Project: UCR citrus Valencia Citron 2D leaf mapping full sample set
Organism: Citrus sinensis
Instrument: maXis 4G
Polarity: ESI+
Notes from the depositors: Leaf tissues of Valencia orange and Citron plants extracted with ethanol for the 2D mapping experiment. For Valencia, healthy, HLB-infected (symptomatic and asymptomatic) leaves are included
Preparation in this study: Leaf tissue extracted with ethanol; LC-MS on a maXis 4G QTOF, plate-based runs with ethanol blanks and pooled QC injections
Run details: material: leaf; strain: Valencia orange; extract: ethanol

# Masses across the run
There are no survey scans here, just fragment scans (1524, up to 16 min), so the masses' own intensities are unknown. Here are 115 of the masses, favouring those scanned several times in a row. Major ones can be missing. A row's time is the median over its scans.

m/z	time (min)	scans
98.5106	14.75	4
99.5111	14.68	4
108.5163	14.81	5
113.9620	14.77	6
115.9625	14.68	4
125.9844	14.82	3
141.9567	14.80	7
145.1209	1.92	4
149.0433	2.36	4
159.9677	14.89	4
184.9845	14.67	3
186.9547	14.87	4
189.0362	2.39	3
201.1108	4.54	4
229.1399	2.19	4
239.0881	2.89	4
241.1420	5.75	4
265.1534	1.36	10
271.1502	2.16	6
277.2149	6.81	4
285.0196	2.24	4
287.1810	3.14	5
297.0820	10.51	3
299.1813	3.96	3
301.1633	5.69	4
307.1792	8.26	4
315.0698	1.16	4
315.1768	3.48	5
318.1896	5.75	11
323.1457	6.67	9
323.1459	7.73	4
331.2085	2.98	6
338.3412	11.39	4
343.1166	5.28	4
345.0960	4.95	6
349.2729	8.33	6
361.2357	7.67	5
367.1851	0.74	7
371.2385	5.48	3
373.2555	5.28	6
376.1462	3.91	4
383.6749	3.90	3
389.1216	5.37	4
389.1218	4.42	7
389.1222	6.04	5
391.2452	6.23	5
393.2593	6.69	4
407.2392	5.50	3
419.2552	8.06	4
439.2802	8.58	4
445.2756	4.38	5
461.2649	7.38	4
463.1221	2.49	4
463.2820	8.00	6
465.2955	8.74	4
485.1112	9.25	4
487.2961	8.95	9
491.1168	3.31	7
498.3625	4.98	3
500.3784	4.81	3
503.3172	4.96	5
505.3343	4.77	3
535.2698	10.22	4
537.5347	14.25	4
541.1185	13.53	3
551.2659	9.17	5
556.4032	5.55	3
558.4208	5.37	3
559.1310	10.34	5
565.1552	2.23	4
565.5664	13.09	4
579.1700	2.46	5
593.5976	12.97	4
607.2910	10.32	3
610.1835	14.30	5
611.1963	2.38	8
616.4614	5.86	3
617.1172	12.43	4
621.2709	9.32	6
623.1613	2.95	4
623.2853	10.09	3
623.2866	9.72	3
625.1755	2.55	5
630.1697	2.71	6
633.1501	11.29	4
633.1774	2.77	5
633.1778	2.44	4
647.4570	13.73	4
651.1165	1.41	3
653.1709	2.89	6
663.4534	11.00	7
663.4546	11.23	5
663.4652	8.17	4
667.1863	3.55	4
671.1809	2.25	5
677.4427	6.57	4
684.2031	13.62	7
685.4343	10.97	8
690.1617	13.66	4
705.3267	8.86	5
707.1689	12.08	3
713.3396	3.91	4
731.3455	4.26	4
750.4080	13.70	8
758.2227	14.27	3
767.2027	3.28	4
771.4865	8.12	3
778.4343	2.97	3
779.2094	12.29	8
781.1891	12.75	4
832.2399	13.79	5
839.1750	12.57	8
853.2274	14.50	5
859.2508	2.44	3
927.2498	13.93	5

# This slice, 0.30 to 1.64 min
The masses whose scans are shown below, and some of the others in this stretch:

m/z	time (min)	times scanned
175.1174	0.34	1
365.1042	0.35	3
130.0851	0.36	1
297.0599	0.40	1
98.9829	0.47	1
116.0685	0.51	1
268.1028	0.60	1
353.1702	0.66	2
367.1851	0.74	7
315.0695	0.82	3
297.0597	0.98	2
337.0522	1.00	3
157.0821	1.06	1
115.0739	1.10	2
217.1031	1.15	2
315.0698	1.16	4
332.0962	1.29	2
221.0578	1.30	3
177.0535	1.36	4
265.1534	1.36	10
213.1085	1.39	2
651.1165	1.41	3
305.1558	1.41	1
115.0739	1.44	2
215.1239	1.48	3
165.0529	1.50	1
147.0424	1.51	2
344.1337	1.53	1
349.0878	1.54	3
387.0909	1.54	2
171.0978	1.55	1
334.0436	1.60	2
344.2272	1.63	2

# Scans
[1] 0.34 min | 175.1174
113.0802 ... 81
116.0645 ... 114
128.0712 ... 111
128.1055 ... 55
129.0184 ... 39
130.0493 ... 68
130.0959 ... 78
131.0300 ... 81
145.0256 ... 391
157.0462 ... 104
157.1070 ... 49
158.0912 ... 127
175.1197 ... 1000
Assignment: Composition C6H15N4O2+; not identified further. This scan alone may not settle the call.

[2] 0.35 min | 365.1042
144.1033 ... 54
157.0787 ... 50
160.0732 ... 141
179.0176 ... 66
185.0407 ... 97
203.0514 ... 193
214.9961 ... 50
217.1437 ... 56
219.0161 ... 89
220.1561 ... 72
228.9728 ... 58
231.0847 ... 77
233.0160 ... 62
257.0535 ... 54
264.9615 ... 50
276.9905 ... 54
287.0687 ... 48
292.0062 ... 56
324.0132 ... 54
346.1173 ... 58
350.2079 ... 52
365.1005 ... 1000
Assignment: Losses from the precursor: C6H10O5 to 203.0514, C6H12O6 to 185.0407.

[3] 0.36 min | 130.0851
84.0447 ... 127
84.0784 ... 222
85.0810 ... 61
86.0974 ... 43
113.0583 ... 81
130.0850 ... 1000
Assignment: Best ion formula, uncertain: C6H12NO2+. This scan alone may not settle the call.

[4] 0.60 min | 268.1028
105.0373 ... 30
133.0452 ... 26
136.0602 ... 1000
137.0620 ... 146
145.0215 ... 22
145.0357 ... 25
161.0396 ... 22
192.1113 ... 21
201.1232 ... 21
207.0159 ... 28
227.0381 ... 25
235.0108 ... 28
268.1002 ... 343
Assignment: Tentatively Adenosine, Nc1ncnc2c1ncn2C1OC(CO)C(O)C1O or a related isomer (C10H13N5O4, [M+H]+). This scan alone may not settle the call. Estimated probability 0.61.
Structure candidates for C10H13N5O4 [M+H]+, most likely first: 0.27 Adenosine, Nc1ncnc2c1ncn2C1OC(CO)C(O)C1O; 0.73 other

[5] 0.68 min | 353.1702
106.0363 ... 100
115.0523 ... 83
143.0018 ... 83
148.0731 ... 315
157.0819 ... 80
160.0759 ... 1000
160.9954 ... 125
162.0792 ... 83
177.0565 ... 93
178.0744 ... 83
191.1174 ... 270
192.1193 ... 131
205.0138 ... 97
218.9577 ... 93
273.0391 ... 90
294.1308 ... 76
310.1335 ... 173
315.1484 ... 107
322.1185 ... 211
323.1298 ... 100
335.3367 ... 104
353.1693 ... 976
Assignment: Tentatively CNCCc1c[nH]c2ccc(OC3OC(CO)C(O)C(O)C3O)cc12 or a related isomer (C17H24N2O6, [M+H]+). This scan alone may not settle the call. Estimated probability 0.54.
Peaks: 160.0759: C10H10NO+; 191.1174: C11H15N2O+; 294.1308: C15H20NO5+; 353.1693: precursor

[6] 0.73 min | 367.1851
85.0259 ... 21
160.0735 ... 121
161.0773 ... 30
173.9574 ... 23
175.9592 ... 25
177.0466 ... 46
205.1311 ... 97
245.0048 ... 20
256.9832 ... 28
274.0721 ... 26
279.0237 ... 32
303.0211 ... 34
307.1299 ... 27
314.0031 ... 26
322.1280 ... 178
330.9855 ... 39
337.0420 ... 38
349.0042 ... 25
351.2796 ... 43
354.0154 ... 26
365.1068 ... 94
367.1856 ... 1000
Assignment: Best ion formula, uncertain: C18H27N2O6+.

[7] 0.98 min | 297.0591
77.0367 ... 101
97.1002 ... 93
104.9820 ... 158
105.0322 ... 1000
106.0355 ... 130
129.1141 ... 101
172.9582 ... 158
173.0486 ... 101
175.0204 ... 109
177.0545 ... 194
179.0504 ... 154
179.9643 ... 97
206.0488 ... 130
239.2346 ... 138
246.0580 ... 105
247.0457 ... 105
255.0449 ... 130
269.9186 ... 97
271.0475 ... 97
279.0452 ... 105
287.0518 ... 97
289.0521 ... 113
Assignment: Best ion formula, uncertain: C13H13O8+. This scan alone may not settle the call.

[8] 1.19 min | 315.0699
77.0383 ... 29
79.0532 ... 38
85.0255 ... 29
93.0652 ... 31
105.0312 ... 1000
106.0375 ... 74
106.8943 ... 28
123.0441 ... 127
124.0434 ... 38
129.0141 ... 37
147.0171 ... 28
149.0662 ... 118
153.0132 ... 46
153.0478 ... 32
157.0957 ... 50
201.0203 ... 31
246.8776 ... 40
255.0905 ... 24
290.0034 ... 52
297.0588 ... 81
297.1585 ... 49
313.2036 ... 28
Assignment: Best ion formula, uncertain: C13H15O9+. This ion alone may not settle the call. Much of the strong signal is not assigned to this ion.

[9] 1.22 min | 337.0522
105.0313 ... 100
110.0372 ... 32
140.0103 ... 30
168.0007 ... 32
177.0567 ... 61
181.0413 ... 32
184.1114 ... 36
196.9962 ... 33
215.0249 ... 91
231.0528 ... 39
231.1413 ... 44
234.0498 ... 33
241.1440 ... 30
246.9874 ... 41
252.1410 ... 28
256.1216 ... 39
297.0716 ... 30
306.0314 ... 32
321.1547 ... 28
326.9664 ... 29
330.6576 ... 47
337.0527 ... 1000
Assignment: Best ion formula, uncertain: C16H15Cl2N2O2+. This scan alone may not settle the call.

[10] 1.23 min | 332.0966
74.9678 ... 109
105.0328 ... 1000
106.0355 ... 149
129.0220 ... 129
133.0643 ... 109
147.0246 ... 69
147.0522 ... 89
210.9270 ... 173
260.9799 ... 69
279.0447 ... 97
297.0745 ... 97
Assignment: Likely formula C13H14O9 ([M+NH4]+, ion C13H18NO9+). This scan alone may not settle the call. Estimated probability 0.91.
Structure candidates for C13H14O9 [M+NH4]+, most likely first: 0.45 2-benzoyloxy-3,4,5-trihydroxyhexanedioic acid, O=C(OC(C(=O)O)C(O)C(O)C(O)C(=O)O)c1ccccc1; 0.04 O=C(OC(C(O)C(=O)O)C(O)C(O)C(=O)O)c1ccccc1 (in silico); 0.51 other
Peaks: 105.0328: C7H5O+; 133.0643: C9H9O+

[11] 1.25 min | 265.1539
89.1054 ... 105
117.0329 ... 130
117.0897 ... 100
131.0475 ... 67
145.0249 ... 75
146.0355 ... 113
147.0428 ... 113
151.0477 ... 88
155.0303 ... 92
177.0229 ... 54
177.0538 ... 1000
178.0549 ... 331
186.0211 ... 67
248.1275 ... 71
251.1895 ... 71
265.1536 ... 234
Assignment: [M+H]+ of C14H20N2O3, probably Feruloylputrescine, COc1cc(C=CC(=O)NCCCCN)ccc1O. Estimated probability 0.71.
Structure candidates for C14H20N2O3 [M+H]+, most likely first: 0.71 Feruloylputrescine, COc1cc(C=CC(=O)NCCCCN)ccc1O; 0.13 COc1ccc(C=CC(=O)NCCCCN)cc1O; 0.16 other
Peaks: 117.0329: C8H5O+; 117.0897: C6H13O2+; 131.0475: C9H7O+; 147.0428: C9H7O2+ coumaroyl acylium; 177.0538: C10H9O3+ feruloyl acylium; 248.1275: C14H18NO3+; 265.1536: precursor

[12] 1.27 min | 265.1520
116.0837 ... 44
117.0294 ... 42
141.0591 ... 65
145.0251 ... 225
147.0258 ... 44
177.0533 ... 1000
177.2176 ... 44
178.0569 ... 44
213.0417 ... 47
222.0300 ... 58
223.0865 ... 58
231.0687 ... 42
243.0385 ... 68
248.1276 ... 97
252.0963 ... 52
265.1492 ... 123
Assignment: Tentatively Feruloylputrescine, COc1cc(C=CC(=O)NCCCCN)ccc1O or a related isomer (C14H20N2O3, [M+H]+). This scan alone may not settle the call. Estimated probability 0.69.
Structure candidates for C14H20N2O3 [M+H]+, most likely first: 0.39 Feruloylputrescine, COc1cc(C=CC(=O)NCCCCN)ccc1O; 0.22 COc1ccc(C=CC(=O)NCCCCN)cc1O; 0.39 other
Peaks: 117.0294: C3H5N2O3+; 177.0533: C10H9O3+; 248.1276: C14H18NO3+

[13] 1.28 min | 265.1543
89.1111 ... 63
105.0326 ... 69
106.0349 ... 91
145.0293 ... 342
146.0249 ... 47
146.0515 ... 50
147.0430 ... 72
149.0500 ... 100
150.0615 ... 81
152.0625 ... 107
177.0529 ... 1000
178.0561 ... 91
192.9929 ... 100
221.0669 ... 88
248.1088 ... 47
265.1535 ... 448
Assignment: Tentatively Feruloylputrescine, COc1cc(C=CC(=O)NCCCCN)ccc1O or a related isomer (C14H20N2O3, [M+H]+). This scan alone may not settle the call. Estimated probability 0.69.
Structure candidates for C14H20N2O3 [M+H]+, most likely first: 0.36 Feruloylputrescine, COc1cc(C=CC(=O)NCCCCN)ccc1O; 0.16 COc1ccc(C=CC(=O)NCCCCN)cc1O; 0.48 other
Peaks: 105.0326: C7H5O+; 145.0293: C9H5O2+; 147.0430: C9H7O2+; 177.0529: C10H9O3+; 265.1535: precursor

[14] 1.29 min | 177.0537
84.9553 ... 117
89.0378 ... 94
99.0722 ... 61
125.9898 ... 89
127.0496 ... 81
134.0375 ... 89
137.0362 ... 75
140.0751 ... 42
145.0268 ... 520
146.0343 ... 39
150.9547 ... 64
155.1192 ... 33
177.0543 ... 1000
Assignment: Best ion formula, uncertain: C10H9O3+. May be an in-source fragment. Estimated probability 0.70.
Peaks: 89.0378: C7H5+; 145.0268: C9H5O2+; 177.0543: precursor

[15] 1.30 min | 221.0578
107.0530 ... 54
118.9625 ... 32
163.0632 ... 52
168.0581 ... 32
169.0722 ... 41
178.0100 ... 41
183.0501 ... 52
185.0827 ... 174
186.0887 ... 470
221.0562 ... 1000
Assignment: Likely formula C10H9ClN4 ([M+H]+, ion C10H10ClN4+). This scan alone may not settle the call. Estimated probability 0.92.
Structure candidates for C10H9ClN4 [M+H]+, most likely first: 0.19 4-N-(5-chloropyrimidin-2-yl)benzene-1,4-diamine, Nc1ccc(Nc2ncc(Cl)cn2)cc1; 0.08 Nc1ccc(Nc2nccc(Cl)n2)cc1 (in silico); 0.03 4-N-(6-chloropyridazin-3-yl)benzene-1,4-diamine, Nc1ccc(Nc2ccc(Cl)nn2)cc1; 0.70 other
Peaks: 185.0827: C10H9N4+; 221.0562: precursor

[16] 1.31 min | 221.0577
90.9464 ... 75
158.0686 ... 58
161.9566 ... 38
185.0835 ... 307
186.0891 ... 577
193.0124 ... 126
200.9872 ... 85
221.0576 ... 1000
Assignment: Composition C10H10ClN4+; not identified further. This scan alone may not settle the call.

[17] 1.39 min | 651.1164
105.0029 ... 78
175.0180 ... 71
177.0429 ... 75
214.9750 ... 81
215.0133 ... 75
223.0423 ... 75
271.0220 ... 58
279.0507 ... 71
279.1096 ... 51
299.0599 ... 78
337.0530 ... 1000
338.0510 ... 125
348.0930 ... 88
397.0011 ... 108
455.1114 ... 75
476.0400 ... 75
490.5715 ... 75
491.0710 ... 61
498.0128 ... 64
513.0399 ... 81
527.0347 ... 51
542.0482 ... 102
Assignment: Best ion formula, uncertain: C26H28NaO18+. Estimated probability 0.65.
Peaks: 223.0423: C5H12NaO8+; 279.0507: C13H11O7+

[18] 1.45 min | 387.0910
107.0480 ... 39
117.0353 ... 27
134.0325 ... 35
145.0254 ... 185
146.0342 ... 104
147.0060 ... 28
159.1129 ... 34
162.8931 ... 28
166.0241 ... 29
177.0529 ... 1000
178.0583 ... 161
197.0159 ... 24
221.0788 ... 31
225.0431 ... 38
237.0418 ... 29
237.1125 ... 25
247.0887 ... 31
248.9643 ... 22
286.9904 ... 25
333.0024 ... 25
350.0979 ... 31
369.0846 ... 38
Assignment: [M+H]+ of C16H18O11, probably O-Feruloylgalactaric acid, COc1cc(C=CC(=O)OC(C(=O)O)C(O)C(O)C(O)C(=O)O)ccc1O. Estimated probability 0.77. Likely class: Organooxygen compounds. This ion alone may not settle the call.
Peaks: 177.0529: C10H9O3+ feruloyl acylium

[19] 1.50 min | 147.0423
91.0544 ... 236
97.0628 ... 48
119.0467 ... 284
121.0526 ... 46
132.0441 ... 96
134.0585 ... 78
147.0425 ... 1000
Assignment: Best ion formula, uncertain: C7H8NaO2+. Estimated probability 0.62.
Peaks: 119.0467: C6H8NaO+; 147.0425: precursor

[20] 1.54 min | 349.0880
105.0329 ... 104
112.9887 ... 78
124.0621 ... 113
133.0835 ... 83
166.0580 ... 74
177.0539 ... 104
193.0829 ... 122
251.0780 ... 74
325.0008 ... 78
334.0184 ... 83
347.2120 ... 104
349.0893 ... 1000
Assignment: Best ion formula, uncertain: C15H18NaO8+. This scan alone may not settle the call.

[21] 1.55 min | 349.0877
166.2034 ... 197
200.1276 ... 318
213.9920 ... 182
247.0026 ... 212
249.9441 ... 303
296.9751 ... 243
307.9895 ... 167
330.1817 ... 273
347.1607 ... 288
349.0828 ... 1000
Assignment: Best ion formula, uncertain: C15H18NaO8+. This scan alone may not settle the call.

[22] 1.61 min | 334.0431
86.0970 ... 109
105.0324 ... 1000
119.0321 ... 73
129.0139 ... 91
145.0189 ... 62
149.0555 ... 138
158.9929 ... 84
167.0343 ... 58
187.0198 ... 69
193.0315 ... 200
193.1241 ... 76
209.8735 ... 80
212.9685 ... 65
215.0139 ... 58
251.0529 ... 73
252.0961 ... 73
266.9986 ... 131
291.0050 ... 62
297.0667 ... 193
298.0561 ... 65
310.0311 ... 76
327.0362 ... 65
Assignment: Formula candidates: C10H13N3O8P+ 0.12. Low-mass fragments fit 86.0970 C5H12N+.

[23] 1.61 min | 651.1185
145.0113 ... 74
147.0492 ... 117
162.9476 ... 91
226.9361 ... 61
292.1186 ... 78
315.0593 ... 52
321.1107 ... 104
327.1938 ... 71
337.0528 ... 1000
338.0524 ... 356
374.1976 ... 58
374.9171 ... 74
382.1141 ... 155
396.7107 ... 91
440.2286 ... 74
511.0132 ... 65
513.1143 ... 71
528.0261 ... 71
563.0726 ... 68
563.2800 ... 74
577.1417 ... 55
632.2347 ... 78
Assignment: [2M+Na]+ of C13H14O9; best candidate, uncertain: 2-benzoyloxy-3,4,5-trihydroxyhexanedioic acid, O=C(OC(C(=O)O)C(O)C(O)C(O)C(=O)O)c1ccccc1. This ion alone may not settle the call. Estimated probability 0.53.
Peaks: 145.0113: C3H6NaO5+; 315.0593: C18H12NaO4+

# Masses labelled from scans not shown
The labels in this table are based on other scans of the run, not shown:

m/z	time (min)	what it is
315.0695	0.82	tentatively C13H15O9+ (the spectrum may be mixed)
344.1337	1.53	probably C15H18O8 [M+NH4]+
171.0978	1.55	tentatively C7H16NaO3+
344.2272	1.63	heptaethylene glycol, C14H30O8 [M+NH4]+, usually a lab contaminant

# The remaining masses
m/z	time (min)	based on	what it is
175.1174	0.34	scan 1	probably C6H15N4O2+
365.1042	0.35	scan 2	no label
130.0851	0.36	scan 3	tentatively C6H12NO2+
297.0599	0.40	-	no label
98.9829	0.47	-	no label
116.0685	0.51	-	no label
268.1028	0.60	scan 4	tentatively Adenosine or an isomer, C10H13N5O4 [M+H]+
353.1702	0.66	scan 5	tentatively CNCCc1c[nH]c2ccc(OC3OC(CO)C(O)C(O)C3O)cc12 or an isomer, C17H24N2O6 [M+H]+
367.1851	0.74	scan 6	tentatively C18H27N2O6+
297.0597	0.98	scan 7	tentatively C13H13O8+
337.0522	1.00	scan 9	tentatively C16H15Cl2N2O2+
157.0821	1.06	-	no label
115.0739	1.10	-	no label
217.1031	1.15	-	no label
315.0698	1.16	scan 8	tentatively C13H15O9+ (the spectrum may be mixed)
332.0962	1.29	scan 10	probably C13H14O9 [M+NH4]+
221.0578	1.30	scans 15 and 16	probably C10H9ClN4 [M+H]+
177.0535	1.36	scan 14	tentatively C10H9O3+
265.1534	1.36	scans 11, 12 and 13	likely Feruloylputrescine, C14H20N2O3 [M+H]+
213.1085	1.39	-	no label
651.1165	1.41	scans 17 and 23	tentatively 2-benzoyloxy-3,4,5-trihydroxyhexanedioic acid, C13H14O9 [2M+Na]+
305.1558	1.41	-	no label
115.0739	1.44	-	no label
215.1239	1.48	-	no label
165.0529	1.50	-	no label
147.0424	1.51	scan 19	tentatively C7H8NaO2+
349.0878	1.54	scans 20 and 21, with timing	probably [M+Na]+ of the molecule that gives 344.1337 (C15H18O8)
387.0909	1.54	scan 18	likely O-Feruloylgalactaric acid, C16H18O11 [M+H]+
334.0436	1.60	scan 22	no label

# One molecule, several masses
- At 1.53 min, 2 masses probably come from one molecule, C15H18O8: 344.1337 [M+NH4]+ and 349.0878 [M+Na]+.